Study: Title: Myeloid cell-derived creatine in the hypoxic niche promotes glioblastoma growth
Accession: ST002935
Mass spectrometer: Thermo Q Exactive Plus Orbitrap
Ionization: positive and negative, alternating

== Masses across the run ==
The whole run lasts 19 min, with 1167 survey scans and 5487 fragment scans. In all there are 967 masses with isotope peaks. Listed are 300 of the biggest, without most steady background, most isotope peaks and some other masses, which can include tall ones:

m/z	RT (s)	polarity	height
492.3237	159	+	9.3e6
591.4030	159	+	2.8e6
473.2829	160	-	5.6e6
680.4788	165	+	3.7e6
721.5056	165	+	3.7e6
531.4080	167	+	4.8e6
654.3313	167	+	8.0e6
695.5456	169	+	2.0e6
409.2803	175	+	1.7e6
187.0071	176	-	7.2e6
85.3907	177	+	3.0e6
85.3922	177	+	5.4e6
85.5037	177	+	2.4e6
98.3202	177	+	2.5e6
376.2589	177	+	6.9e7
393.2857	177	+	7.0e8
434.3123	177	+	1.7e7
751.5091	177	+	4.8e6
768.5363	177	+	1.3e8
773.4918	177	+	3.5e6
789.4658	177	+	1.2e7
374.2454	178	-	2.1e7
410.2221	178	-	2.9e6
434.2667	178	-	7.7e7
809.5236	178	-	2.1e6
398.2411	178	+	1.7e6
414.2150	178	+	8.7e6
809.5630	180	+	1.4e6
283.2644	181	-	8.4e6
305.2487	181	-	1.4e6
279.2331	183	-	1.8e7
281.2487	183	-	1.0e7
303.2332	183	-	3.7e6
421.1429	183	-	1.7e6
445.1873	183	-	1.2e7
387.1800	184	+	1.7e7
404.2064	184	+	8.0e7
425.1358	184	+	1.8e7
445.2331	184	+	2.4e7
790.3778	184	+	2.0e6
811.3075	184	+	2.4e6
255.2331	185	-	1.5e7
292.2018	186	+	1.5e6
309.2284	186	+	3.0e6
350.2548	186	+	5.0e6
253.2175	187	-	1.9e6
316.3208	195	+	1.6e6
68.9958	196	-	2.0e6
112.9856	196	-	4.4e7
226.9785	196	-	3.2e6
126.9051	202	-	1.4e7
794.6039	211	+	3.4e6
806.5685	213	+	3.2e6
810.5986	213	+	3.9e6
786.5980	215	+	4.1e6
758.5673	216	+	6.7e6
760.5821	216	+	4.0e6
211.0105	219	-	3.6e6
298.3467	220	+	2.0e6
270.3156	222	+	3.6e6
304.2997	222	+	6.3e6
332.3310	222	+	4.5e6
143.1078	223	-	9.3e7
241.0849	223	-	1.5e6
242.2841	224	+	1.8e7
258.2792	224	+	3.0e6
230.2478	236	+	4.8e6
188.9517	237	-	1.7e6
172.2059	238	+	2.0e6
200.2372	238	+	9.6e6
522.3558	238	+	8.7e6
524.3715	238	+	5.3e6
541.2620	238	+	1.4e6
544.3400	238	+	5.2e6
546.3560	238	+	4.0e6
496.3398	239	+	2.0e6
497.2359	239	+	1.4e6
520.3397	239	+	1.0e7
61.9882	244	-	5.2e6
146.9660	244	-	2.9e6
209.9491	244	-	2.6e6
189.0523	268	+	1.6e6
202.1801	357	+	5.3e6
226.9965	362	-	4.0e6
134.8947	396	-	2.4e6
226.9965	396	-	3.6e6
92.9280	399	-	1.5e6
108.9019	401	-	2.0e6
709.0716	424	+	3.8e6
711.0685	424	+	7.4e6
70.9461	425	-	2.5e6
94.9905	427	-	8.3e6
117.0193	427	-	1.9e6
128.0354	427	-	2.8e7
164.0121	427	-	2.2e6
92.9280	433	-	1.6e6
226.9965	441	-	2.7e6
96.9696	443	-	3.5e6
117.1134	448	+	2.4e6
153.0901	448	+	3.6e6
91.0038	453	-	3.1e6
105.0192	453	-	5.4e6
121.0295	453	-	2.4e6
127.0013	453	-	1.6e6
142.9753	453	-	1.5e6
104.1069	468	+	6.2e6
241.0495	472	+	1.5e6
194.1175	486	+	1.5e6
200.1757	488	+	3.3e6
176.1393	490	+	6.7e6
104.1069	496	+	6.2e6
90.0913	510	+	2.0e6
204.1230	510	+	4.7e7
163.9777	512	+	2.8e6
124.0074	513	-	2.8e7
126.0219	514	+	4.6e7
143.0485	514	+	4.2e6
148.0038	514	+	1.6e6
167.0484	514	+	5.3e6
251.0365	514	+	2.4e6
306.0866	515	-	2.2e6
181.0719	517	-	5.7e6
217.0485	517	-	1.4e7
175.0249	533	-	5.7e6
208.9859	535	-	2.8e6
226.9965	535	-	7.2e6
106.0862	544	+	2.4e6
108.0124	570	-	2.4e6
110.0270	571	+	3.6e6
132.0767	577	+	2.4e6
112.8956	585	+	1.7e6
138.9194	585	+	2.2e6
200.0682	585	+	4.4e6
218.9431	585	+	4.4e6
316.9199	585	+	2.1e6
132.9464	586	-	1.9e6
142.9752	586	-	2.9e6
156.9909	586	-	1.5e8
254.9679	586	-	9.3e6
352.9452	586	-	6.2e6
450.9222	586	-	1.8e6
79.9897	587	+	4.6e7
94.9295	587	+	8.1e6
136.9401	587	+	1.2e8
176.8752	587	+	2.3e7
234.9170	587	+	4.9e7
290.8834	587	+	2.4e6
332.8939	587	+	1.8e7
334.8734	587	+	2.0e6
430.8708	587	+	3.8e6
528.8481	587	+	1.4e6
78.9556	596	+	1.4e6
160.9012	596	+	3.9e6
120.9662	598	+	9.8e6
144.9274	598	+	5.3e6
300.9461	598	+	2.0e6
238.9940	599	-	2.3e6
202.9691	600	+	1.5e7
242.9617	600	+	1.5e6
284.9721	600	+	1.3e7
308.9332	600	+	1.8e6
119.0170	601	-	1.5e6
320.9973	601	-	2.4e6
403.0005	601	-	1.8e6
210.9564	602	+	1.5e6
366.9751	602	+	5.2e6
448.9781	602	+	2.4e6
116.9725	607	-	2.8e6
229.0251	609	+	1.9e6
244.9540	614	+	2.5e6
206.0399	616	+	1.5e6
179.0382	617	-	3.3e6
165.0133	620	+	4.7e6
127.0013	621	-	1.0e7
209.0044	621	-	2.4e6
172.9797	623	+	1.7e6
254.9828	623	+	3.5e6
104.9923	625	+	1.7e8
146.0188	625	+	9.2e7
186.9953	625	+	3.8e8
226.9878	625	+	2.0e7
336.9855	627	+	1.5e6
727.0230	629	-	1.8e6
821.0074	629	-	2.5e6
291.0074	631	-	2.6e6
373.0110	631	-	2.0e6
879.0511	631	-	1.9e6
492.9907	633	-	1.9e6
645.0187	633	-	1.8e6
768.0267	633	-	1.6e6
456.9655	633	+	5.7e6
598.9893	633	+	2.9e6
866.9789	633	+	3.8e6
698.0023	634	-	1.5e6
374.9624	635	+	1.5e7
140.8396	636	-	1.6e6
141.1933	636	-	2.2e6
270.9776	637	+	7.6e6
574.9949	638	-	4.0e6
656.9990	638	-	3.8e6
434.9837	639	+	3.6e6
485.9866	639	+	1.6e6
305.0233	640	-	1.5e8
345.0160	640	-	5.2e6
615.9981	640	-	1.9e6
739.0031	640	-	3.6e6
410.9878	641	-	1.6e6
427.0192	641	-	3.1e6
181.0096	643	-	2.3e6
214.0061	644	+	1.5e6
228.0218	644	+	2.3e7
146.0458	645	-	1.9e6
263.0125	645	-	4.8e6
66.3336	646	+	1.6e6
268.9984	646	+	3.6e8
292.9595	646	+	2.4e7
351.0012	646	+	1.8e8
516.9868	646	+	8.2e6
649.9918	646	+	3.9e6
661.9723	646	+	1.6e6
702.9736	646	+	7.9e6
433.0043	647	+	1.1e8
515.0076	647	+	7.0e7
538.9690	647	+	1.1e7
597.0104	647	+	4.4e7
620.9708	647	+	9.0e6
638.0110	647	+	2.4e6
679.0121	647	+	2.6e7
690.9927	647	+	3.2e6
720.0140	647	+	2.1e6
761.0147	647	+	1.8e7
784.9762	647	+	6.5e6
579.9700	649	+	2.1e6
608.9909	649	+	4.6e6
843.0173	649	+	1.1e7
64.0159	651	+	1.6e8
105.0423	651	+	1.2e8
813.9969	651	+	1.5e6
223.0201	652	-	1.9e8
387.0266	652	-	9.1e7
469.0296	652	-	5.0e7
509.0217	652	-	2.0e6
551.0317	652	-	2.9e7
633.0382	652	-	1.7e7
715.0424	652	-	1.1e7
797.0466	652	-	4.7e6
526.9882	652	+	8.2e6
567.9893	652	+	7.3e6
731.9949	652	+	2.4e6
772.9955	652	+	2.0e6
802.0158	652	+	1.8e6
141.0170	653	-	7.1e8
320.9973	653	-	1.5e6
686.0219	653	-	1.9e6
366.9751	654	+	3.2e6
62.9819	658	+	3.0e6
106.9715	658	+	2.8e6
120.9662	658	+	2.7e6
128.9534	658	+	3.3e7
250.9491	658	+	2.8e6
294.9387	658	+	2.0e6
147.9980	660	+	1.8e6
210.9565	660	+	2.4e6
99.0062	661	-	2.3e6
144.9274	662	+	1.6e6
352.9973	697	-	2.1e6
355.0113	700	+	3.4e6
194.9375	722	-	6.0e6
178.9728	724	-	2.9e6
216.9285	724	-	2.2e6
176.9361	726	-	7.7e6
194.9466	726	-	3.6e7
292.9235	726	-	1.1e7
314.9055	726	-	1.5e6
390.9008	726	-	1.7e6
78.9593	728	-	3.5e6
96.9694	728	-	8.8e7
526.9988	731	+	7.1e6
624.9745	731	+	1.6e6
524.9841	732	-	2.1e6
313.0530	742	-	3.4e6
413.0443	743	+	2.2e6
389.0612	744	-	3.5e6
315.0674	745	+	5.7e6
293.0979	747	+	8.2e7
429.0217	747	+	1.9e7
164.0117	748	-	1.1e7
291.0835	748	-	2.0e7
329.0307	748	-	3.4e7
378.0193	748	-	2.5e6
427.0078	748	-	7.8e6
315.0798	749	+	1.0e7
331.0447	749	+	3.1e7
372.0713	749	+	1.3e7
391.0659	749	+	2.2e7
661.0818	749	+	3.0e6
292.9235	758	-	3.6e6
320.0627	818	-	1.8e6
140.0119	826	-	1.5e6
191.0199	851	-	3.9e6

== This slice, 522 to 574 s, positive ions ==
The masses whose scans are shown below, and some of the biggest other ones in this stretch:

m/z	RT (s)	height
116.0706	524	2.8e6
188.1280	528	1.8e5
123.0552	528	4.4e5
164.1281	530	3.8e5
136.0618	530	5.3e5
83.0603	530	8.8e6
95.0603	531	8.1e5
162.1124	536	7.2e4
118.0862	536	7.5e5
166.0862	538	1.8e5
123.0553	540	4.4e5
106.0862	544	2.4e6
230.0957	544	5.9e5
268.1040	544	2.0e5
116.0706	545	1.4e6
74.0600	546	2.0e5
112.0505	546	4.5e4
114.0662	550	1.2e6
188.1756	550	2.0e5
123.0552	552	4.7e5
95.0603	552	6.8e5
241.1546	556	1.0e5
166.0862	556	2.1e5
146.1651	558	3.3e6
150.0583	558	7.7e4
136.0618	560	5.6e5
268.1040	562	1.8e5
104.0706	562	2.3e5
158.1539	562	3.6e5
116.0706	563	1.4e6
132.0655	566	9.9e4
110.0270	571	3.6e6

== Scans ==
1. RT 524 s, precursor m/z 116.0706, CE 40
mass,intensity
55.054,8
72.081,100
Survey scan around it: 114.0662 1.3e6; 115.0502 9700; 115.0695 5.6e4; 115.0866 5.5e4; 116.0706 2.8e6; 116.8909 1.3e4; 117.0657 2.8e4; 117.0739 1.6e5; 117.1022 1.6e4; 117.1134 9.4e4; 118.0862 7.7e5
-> The ion is C5H10NO2+. Estimated probability 1.00.
Fragment ions: 55.054: C4H7+ (CH3NO2 lost); 72.081: C4H10N+ (CO2 lost)

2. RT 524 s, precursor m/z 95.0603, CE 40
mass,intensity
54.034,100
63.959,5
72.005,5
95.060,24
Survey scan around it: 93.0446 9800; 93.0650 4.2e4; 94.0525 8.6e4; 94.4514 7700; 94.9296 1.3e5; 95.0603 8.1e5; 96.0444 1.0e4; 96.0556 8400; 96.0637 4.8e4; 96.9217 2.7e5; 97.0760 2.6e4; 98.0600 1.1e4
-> The ion is C5H7N2+. Estimated probability 0.99.
Fragment ions: 54.034: C3H4N+ (C2H3N lost); 95.060: precursor

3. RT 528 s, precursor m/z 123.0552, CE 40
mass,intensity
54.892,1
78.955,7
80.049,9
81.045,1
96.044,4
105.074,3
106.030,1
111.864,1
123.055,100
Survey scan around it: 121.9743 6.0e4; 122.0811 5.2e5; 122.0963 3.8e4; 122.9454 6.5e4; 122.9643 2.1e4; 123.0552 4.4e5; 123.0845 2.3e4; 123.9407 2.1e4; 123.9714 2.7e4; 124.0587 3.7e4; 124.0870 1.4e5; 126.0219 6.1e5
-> [M+H]+ of C6H6N2O; probably Nicotinamide, NC(=O)c1cccnc1 or a near isomer. Estimated probability 0.72. Likely class: Pyridines and derivatives.
Fragment ions: 80.049: C5H6N+ (HNCO lost); 81.045: C4H5N2+ (C2H2O lost); 96.044: C5H6NO+ (HCN lost); 106.030: C6H4NO+ (NH3 lost); 123.055: precursor
Chance of each structure for C6H6N2O [M+H]+: Nicotinamide, NC(=O)c1cccnc1 (45%); something else (55%)

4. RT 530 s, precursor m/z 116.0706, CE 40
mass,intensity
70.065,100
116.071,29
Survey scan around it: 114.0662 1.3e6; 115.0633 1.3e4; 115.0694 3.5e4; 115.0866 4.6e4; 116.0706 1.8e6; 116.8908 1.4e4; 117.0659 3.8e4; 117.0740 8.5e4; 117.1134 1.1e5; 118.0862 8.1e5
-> [M+H]+ of C5H9NO2; best candidate, uncertain: Proline, O=C(O)C1CCCN1. This scan alone may not settle the call. Estimated probability 0.68.
Fragment ions: 70.065: C4H8N+ (CH2O2 lost); 116.071: precursor
Chance of each structure for C5H9NO2 [M+H]+: Proline, O=C(O)C1CCCN1 (68%); Allylglycine, C=CCC(N)C(=O)O (4%); something else (28%)

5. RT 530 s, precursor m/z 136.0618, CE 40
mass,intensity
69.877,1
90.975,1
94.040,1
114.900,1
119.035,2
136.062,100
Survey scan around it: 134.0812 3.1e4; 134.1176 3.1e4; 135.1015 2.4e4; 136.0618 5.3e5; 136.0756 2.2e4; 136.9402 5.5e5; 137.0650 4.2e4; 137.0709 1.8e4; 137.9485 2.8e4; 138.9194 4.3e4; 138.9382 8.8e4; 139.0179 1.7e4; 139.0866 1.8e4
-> The ion is C5H6N5+. Estimated probability 1.00. Likely class: Imidazopyrimidines.
Fragment ions: 94.040: C4H4N3+ (CH2N2 lost); 119.035: C5H3N4+ (NH3 lost); 136.062: precursor

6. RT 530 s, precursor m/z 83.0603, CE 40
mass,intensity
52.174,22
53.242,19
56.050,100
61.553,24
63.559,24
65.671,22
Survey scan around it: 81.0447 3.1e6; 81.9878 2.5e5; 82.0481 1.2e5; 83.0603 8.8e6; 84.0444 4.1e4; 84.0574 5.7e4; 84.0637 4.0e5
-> The ion is C4H7N2+. May be an in-source fragment. Some main peaks are unassigned, so the spectrum may be mixed.

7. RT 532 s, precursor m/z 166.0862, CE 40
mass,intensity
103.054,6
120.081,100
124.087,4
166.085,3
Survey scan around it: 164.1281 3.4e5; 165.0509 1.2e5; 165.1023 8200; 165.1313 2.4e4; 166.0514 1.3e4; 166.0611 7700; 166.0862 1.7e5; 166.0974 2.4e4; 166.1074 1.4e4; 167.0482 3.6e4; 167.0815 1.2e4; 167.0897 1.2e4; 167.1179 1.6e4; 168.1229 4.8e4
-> Phenylalanine, NC(Cc1ccccc1)C(=O)O; C9H11NO2, [M+H]+. No standard was run. Estimated probability 0.94. Likely class: Carboxylic acids and derivatives.
Fragment ions: 103.054: C8H7+ (CH5NO2 lost); 120.081: C8H10N+ phenylalanine immonium; 166.085: precursor
Chance of each structure for C9H11NO2 [M+H]+: Phenylalanine, NC(Cc1ccccc1)C(=O)O (94%); something else (6%)

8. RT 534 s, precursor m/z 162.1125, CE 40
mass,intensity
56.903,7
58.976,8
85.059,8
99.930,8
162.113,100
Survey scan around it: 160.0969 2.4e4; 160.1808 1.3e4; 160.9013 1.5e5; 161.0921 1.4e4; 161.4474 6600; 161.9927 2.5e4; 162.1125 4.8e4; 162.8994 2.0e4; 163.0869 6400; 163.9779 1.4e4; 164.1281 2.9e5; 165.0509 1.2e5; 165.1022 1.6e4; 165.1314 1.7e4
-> Ion formula probably C7H16NO3+.

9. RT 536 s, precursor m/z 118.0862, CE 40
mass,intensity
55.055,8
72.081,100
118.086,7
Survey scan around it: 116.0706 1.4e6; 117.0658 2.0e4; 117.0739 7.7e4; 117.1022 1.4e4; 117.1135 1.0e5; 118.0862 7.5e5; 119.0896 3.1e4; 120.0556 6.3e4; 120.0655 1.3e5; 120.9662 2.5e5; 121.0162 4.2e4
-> The ion is C5H12NO2+. Estimated probability 1.00. Likely class: Carboxylic acids and derivatives.
Fragment ions: 55.055: C4H7+ (CH5NO2 lost); 72.081: C4H10N+ (CH2O2 lost); 118.086: precursor

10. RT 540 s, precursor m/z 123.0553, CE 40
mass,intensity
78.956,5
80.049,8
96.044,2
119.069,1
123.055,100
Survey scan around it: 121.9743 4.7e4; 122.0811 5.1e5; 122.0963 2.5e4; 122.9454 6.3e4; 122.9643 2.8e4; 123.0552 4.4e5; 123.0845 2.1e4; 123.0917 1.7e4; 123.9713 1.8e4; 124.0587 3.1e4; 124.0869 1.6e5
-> Ion C6H7N2O+, likely [M+H]+ of C6H6N2O; structure open. Estimated probability 0.98.
Fragment ions: 80.049: C5H6N+ (HNCO lost); 96.044: C5H6NO+ (HCN lost); 123.055: precursor

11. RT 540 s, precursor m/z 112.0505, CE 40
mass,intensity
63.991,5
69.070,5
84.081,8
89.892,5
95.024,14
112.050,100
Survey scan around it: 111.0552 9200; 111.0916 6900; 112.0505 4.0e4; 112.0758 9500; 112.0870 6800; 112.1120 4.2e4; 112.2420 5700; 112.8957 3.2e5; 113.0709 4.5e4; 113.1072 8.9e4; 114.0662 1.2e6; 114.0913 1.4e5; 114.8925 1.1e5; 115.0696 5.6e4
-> Ion C4H6N3O+, likely [M+H]+ of C4H5N3O; structure open. The spectrum may be mixed.

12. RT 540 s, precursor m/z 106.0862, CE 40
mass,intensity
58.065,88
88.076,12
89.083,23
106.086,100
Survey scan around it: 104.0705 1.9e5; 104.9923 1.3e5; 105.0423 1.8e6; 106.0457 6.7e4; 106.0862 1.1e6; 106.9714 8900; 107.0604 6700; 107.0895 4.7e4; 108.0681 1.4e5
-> [M+H]+ of C4H11NO2, probably Diethanolamine, OCCNCCO. Estimated probability 0.77.
Fragment ions: 58.065: C3H8N+ (CH4O2 lost); 88.076: C4H10NO+ (H2O lost); 106.086: precursor
Chance of each structure for C4H11NO2 [M+H]+: Diethanolamine, OCCNCCO (77%); something else (23%)

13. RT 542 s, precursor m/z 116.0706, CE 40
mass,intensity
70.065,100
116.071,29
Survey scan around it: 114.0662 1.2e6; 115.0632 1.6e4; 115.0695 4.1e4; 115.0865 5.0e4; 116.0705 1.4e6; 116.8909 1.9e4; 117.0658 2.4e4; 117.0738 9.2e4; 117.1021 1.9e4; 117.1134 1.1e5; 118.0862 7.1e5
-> The ion is C5H10NO2+. This scan alone may not settle the call. Estimated probability 0.98.
Fragment ions: 70.065: C4H8N+ (CH2O2 lost); 116.071: precursor

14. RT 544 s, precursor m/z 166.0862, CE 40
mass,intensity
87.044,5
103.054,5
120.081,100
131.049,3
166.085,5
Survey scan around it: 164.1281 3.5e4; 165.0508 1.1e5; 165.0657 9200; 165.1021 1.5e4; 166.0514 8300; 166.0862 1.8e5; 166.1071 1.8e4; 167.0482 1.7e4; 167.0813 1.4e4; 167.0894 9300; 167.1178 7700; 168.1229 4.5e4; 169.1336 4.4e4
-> Phenylalanine, NC(Cc1ccccc1)C(=O)O; C9H11NO2, [M+H]+. No standard was run. Estimated probability 0.93. Likely class: Carboxylic acids and derivatives.
Fragment ions: 87.044: C4H7O2+ (C5H5N lost); 103.054: C8H7+ (CH5NO2 lost); 120.081: C8H10N+ phenylalanine immonium; 166.085: precursor
Chance of each structure for C9H11NO2 [M+H]+: Phenylalanine, NC(Cc1ccccc1)C(=O)O (93%); something else (7%)

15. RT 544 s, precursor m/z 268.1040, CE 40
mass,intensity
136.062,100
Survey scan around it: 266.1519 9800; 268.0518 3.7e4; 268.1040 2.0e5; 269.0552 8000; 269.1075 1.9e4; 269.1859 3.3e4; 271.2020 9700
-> The ion is C10H14N5O4+. Estimated probability 0.98.
Fragment ions: 136.062: C5H6N5+
Chance of each structure for C10H13N5O4 [M+H]+: 2-(hydroxymethyl)-5-(2-imino-1H-purin-9-yl)oxolane-3,4-diol, N=c1nc2c(c[nH]1)ncn2C1OC(CO)C(O)C1O (14%); Adenosine, Nc1ncnc2c1ncn2C1OC(CO)C(O)C1O (7%); Nc1nncc2c1ncn2C1OC(CO)C(O)C1O (4%); 2-(6-aminopurin-9-yl)oxane-3,4,5-triol, Nc1ncnc2c1ncn2C1OCC(O)C(O)C1O (4%); something else (71%)

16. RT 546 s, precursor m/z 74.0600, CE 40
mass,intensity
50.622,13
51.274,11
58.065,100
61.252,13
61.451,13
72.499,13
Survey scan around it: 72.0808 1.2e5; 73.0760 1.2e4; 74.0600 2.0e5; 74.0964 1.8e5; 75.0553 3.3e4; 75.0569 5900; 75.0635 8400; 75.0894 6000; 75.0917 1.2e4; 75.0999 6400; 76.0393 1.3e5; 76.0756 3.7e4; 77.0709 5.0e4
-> The ion is C3H8NO+. This scan alone may not settle the call.

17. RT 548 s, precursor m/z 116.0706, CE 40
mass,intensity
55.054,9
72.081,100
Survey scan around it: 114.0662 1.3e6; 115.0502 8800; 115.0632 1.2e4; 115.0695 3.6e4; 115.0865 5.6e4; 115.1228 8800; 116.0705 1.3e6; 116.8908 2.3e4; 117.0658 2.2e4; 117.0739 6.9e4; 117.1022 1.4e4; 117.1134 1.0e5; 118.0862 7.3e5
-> The ion is C5H10NO2+. Estimated probability 1.00.
Fragment ions: 55.054: C4H7+ (CH3NO2 lost); 72.081: C4H10N+ (CO2 lost)

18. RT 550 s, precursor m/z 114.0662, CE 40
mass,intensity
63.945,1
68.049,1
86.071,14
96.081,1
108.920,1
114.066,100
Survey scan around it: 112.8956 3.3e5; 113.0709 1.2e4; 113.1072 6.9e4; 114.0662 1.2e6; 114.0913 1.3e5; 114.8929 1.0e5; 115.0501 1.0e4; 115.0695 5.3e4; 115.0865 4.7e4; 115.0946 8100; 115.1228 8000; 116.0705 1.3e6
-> Ion C4H8N3O+, likely [M+H]+ of C4H7N3O; structure open. Estimated probability 0.83.
Fragment ions: 86.071: C3H8N3+ (CO lost); 114.066: precursor
Chance of each structure for C4H7N3O [M+H]+: Creatinine, CN1CC(=O)NC1=N (15%); something else (85%)

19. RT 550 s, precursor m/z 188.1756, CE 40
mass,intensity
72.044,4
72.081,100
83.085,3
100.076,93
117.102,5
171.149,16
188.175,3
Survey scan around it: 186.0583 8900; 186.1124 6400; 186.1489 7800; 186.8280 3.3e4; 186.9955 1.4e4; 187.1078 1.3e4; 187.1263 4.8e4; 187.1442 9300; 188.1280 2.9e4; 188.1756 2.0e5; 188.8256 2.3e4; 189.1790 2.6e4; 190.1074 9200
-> [M+H]+ of C9H21N3O; probably N8-Acetylspermidine, CC(=O)NCCCCNCCCN or a near isomer. Estimated probability 0.71. Likely class: Carboximidic acids and derivatives.
Fragment ions: 72.081: C4H10N+; 100.076: C5H10NO+ (C4H12N2 lost); 117.102: C5H13N2O+ (C4H9N lost); 171.149: C9H19N2O+ (NH3 lost); 188.175: precursor

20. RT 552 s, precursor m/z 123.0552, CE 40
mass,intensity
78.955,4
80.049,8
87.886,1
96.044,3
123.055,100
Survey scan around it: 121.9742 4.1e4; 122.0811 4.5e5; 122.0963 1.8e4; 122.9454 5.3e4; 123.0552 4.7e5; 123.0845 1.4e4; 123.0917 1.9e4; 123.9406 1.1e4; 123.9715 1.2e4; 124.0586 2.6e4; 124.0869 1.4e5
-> Ion C6H7N2O+, likely [M+H]+ of C6H6N2O; structure open. Estimated probability 0.98.
Fragment ions: 80.049: C5H6N+ (HNCO lost); 96.044: C5H6NO+ (HCN lost); 123.055: precursor

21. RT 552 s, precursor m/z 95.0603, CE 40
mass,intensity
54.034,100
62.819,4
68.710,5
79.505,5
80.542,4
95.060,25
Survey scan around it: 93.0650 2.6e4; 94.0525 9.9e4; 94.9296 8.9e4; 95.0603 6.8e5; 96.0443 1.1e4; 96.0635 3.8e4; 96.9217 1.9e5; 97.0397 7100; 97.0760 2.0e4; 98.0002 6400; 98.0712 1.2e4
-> The ion is C5H7N2+. This scan alone may not settle the call. Estimated probability 0.98.
Fragment ions: 54.034: C3H4N+ (C2H3N lost); 95.060: precursor

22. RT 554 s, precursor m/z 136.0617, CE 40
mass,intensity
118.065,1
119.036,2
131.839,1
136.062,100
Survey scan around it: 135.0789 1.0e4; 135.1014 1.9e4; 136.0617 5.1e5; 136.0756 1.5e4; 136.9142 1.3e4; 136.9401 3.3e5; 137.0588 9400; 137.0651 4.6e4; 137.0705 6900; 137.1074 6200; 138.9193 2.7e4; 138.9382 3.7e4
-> The ion is C5H6N5+. May be an in-source fragment. Estimated probability 1.00.
Fragment ions: 119.036: C5H3N4+ (NH3 lost); 136.062: precursor

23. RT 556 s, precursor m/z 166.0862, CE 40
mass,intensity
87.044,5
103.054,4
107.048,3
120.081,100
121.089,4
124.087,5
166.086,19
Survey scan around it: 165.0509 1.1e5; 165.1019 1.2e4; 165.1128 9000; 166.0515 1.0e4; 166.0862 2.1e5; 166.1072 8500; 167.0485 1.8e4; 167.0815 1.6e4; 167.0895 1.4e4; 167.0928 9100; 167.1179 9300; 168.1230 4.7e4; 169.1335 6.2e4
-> Phenylalanine, NC(Cc1ccccc1)C(=O)O; C9H11NO2, [M+H]+. No standard was run. Estimated probability 0.93. Likely class: Carboxylic acids and derivatives.
Fragment ions: 87.044: C4H7O2+ (C5H5N lost); 120.081: C8H10N+ phenylalanine immonium; 166.086: precursor
Chance of each structure for C9H11NO2 [M+H]+: Phenylalanine, NC(Cc1ccccc1)C(=O)O (93%); something else (7%)

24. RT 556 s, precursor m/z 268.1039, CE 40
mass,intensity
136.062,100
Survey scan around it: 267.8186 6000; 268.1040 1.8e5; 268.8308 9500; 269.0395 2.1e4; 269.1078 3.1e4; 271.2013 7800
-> Tentatively Adenosine, Nc1ncnc2c1ncn2C1OC(CO)C(O)C1O or a related isomer (C10H13N5O4, [M+H]+). Estimated probability 0.52.
Fragment ions: 136.062: C5H6N5+
Chance of each structure for C10H13N5O4 [M+H]+: Adenosine, Nc1ncnc2c1ncn2C1OC(CO)C(O)C1O (36%); 2-(hydroxymethyl)-5-(2-imino-1H-purin-9-yl)oxolane-3,4-diol, N=c1nc2c(c[nH]1)ncn2C1OC(CO)C(O)C1O (3%); something else (61%)

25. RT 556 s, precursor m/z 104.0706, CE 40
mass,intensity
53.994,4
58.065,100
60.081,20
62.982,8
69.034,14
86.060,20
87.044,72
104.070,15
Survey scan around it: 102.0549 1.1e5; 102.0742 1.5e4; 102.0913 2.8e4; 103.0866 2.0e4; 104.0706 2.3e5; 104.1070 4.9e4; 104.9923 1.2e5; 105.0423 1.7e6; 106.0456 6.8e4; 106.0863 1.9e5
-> Ion C4H10NO2+, likely [M+H]+ of C4H9NO2; structure open. Estimated probability 0.87.
Fragment ions: 58.065: C3H8N+ (CH2O2 lost); 60.081: C3H10N+ (CO2 lost); 69.034: C4H5O+ (H2O + NH3 lost); 86.060: C4H8NO+ (H2O lost); 87.044: C4H7O2+ (NH3 lost); 104.070: precursor

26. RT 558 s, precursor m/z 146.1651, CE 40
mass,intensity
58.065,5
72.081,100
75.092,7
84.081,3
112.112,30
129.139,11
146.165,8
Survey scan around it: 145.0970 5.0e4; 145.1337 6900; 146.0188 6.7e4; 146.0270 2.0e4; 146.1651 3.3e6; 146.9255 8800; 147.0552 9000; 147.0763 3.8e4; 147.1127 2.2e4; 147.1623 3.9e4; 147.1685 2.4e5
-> [M+H]+ of spermidine (C7H19N3); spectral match. NCCCCNCCCN.
Fragment ions: 58.065: C3H8N+ (C4H12N2 lost); 72.081: C4H10N+ (C3H10N2 lost); 75.092: C3H11N2+ (C4H9N lost); 129.139: C7H17N2+ (NH3 lost); 146.165: precursor

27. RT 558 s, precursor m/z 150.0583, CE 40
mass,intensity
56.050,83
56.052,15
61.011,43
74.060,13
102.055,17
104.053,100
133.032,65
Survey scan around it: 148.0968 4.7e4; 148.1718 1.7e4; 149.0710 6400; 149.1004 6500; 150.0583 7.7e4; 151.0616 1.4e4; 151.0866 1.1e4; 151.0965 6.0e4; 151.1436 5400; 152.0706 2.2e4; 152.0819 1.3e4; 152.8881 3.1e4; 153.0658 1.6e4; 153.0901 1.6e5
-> Neutral formula C5H11NO2S ([M+H]+); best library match Methionine, SMILES O=C(O)C(N)CCSC.
Fragment ions: 56.050: C3H6N+ (C2H6O2S lost); 61.011: C2H5S+ (C3H7NO2 lost); 74.060: C3H8NO+ (C2H4OS lost); 102.055: C4H8NO2+ (CH4S lost); 104.053: C4H10NS+ (CH2O2 lost); 133.032: C5H9O2S+ (NH3 lost)

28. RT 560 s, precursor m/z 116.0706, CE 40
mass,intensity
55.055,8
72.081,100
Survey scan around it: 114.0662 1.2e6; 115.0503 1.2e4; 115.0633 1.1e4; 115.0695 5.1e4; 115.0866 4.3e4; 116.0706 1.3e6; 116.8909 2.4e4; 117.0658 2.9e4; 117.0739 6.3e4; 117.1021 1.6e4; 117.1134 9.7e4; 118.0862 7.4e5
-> The ion is C5H10NO2+. Estimated probability 1.00.
Fragment ions: 55.055: C4H7+ (CH3NO2 lost); 72.081: C4H10N+ (CO2 lost)

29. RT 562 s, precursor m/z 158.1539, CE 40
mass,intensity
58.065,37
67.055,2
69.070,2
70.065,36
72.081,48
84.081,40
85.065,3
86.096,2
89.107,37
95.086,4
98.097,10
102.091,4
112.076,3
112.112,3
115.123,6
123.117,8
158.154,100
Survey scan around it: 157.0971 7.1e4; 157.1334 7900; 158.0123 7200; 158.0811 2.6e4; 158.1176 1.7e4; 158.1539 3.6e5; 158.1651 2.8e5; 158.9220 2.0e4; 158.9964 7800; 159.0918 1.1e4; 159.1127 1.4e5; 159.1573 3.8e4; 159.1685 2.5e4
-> Ion C9H20NO+, likely [M+H]+ of C9H19NO; structure open. Estimated probability 0.74.
Fragment ions: 58.065: C3H8N+; 67.055: C5H7+; 70.065: C4H8N+ (C5H12O lost); 72.081: C4H10N+ (C5H10O lost); 84.081: C5H10N+ (C4H10O lost); 85.065: C5H9O+ (C4H11N lost); 86.096: C5H12N+ (C4H8O lost); 95.086: C7H11+; 98.097: C6H12N+ (C3H8O lost); 102.091: C5H12NO+ (C4H8 lost); 112.112: C7H14N+ (C2H6O lost); 123.117: C9H15+ (H2O + NH3 lost); 158.154: precursor
Chance of each structure for C9H19NO [M+H]+: 2,2,6,6-Tetramethyl-4-piperidinol, CC1(C)CC(O)CC(C)(C)N1 (44%); something else (56%)

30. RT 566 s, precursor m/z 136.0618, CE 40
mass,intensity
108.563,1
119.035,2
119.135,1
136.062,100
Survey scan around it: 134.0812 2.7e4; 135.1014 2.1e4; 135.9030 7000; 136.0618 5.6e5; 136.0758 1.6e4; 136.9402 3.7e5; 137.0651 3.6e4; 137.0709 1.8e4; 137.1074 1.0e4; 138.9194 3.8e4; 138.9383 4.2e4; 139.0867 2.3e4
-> The ion is C5H6N5+. This scan alone may not settle the call. Estimated probability 0.98.
Fragment ions: 119.035: C5H3N4+ (NH3 lost); 136.062: precursor

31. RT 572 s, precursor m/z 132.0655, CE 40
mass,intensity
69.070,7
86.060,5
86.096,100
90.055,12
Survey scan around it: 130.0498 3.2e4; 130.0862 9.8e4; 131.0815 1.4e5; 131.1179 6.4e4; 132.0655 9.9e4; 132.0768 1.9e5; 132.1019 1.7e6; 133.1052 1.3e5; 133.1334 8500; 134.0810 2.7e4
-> Ion C5H10NO3+, likely [M+H]+ of C5H9NO3; structure open. Some main peaks are unassigned, so the spectrum may be mixed. The spectrum may be mixed.

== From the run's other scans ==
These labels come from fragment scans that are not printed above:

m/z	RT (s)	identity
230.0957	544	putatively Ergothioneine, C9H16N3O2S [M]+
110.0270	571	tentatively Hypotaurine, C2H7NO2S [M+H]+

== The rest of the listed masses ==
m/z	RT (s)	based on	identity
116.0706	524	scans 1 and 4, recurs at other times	tentatively Proline, C5H9NO2 [M+H]+ (perhaps background, or a peak's tail)
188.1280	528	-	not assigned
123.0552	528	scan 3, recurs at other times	likely Nicotinamide or an isomer, C6H6N2O [M+H]+ (perhaps background, or a peak's tail)
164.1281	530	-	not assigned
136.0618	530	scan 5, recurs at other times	C5H6N5+ (perhaps background, or a peak's tail)
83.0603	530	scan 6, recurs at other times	probably C4H7N2+ (the spectrum may be mixed) (perhaps background, or a peak's tail)
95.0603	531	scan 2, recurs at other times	C5H7N2+ (perhaps background, or a peak's tail)
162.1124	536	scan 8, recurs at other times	tentatively C7H16NO3+ (perhaps background, or a peak's tail)
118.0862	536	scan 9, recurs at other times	C5H12NO2+ (perhaps background, or a peak's tail)
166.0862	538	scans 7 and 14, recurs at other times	Phenylalanine, C9H11NO2 [M+H]+ (perhaps background, or a peak's tail)
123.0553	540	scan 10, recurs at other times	probably C6H6N2O [M+H]+ (perhaps background, or a peak's tail)
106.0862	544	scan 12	likely Diethanolamine, C4H11NO2 [M+H]+, usually a lab contaminant
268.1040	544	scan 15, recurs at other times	C10H14N5O4+ (perhaps background, or a peak's tail)
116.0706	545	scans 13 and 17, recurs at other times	probably C5H10NO2+ (perhaps background, or a peak's tail)
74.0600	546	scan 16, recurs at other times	probably C3H8NO+ (perhaps background, or a peak's tail)
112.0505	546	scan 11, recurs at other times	probably C4H5N3O [M+H]+ (the spectrum may be mixed) (perhaps background, or a peak's tail)
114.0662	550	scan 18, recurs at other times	probably C4H7N3O [M+H]+ (perhaps background, or a peak's tail)
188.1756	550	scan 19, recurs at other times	likely N8-Acetylspermidine or an isomer, C9H21N3O [M+H]+ (perhaps background, or a peak's tail)
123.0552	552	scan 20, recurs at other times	probably C6H6N2O [M+H]+ (perhaps background, or a peak's tail)
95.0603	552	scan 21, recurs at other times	probably C5H7N2+ (perhaps background, or a peak's tail)
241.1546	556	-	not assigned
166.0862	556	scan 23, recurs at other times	Phenylalanine, C9H11NO2 [M+H]+ (perhaps background, or a peak's tail)
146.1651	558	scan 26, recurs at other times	putatively spermidine, C7H19N3 [M+H]+ (perhaps background, or a peak's tail)
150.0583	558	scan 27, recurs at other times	putatively Methionine, C5H11NO2S [M+H]+ (perhaps background, or a peak's tail)
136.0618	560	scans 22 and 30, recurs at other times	C5H6N5+ (perhaps background, or a peak's tail)
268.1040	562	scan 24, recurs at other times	tentatively Adenosine or an isomer, C10H13N5O4 [M+H]+ (perhaps background, or a peak's tail)
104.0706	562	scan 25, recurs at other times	probably C4H9NO2 [M+H]+ (perhaps background, or a peak's tail)
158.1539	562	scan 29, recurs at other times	probably C9H19NO [M+H]+ (perhaps background, or a peak's tail)
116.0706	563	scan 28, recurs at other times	C5H10NO2+ (perhaps background, or a peak's tail)
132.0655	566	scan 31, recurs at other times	probably C5H9NO3 [M+H]+ (the spectrum may be mixed) (perhaps background, or a peak's tail)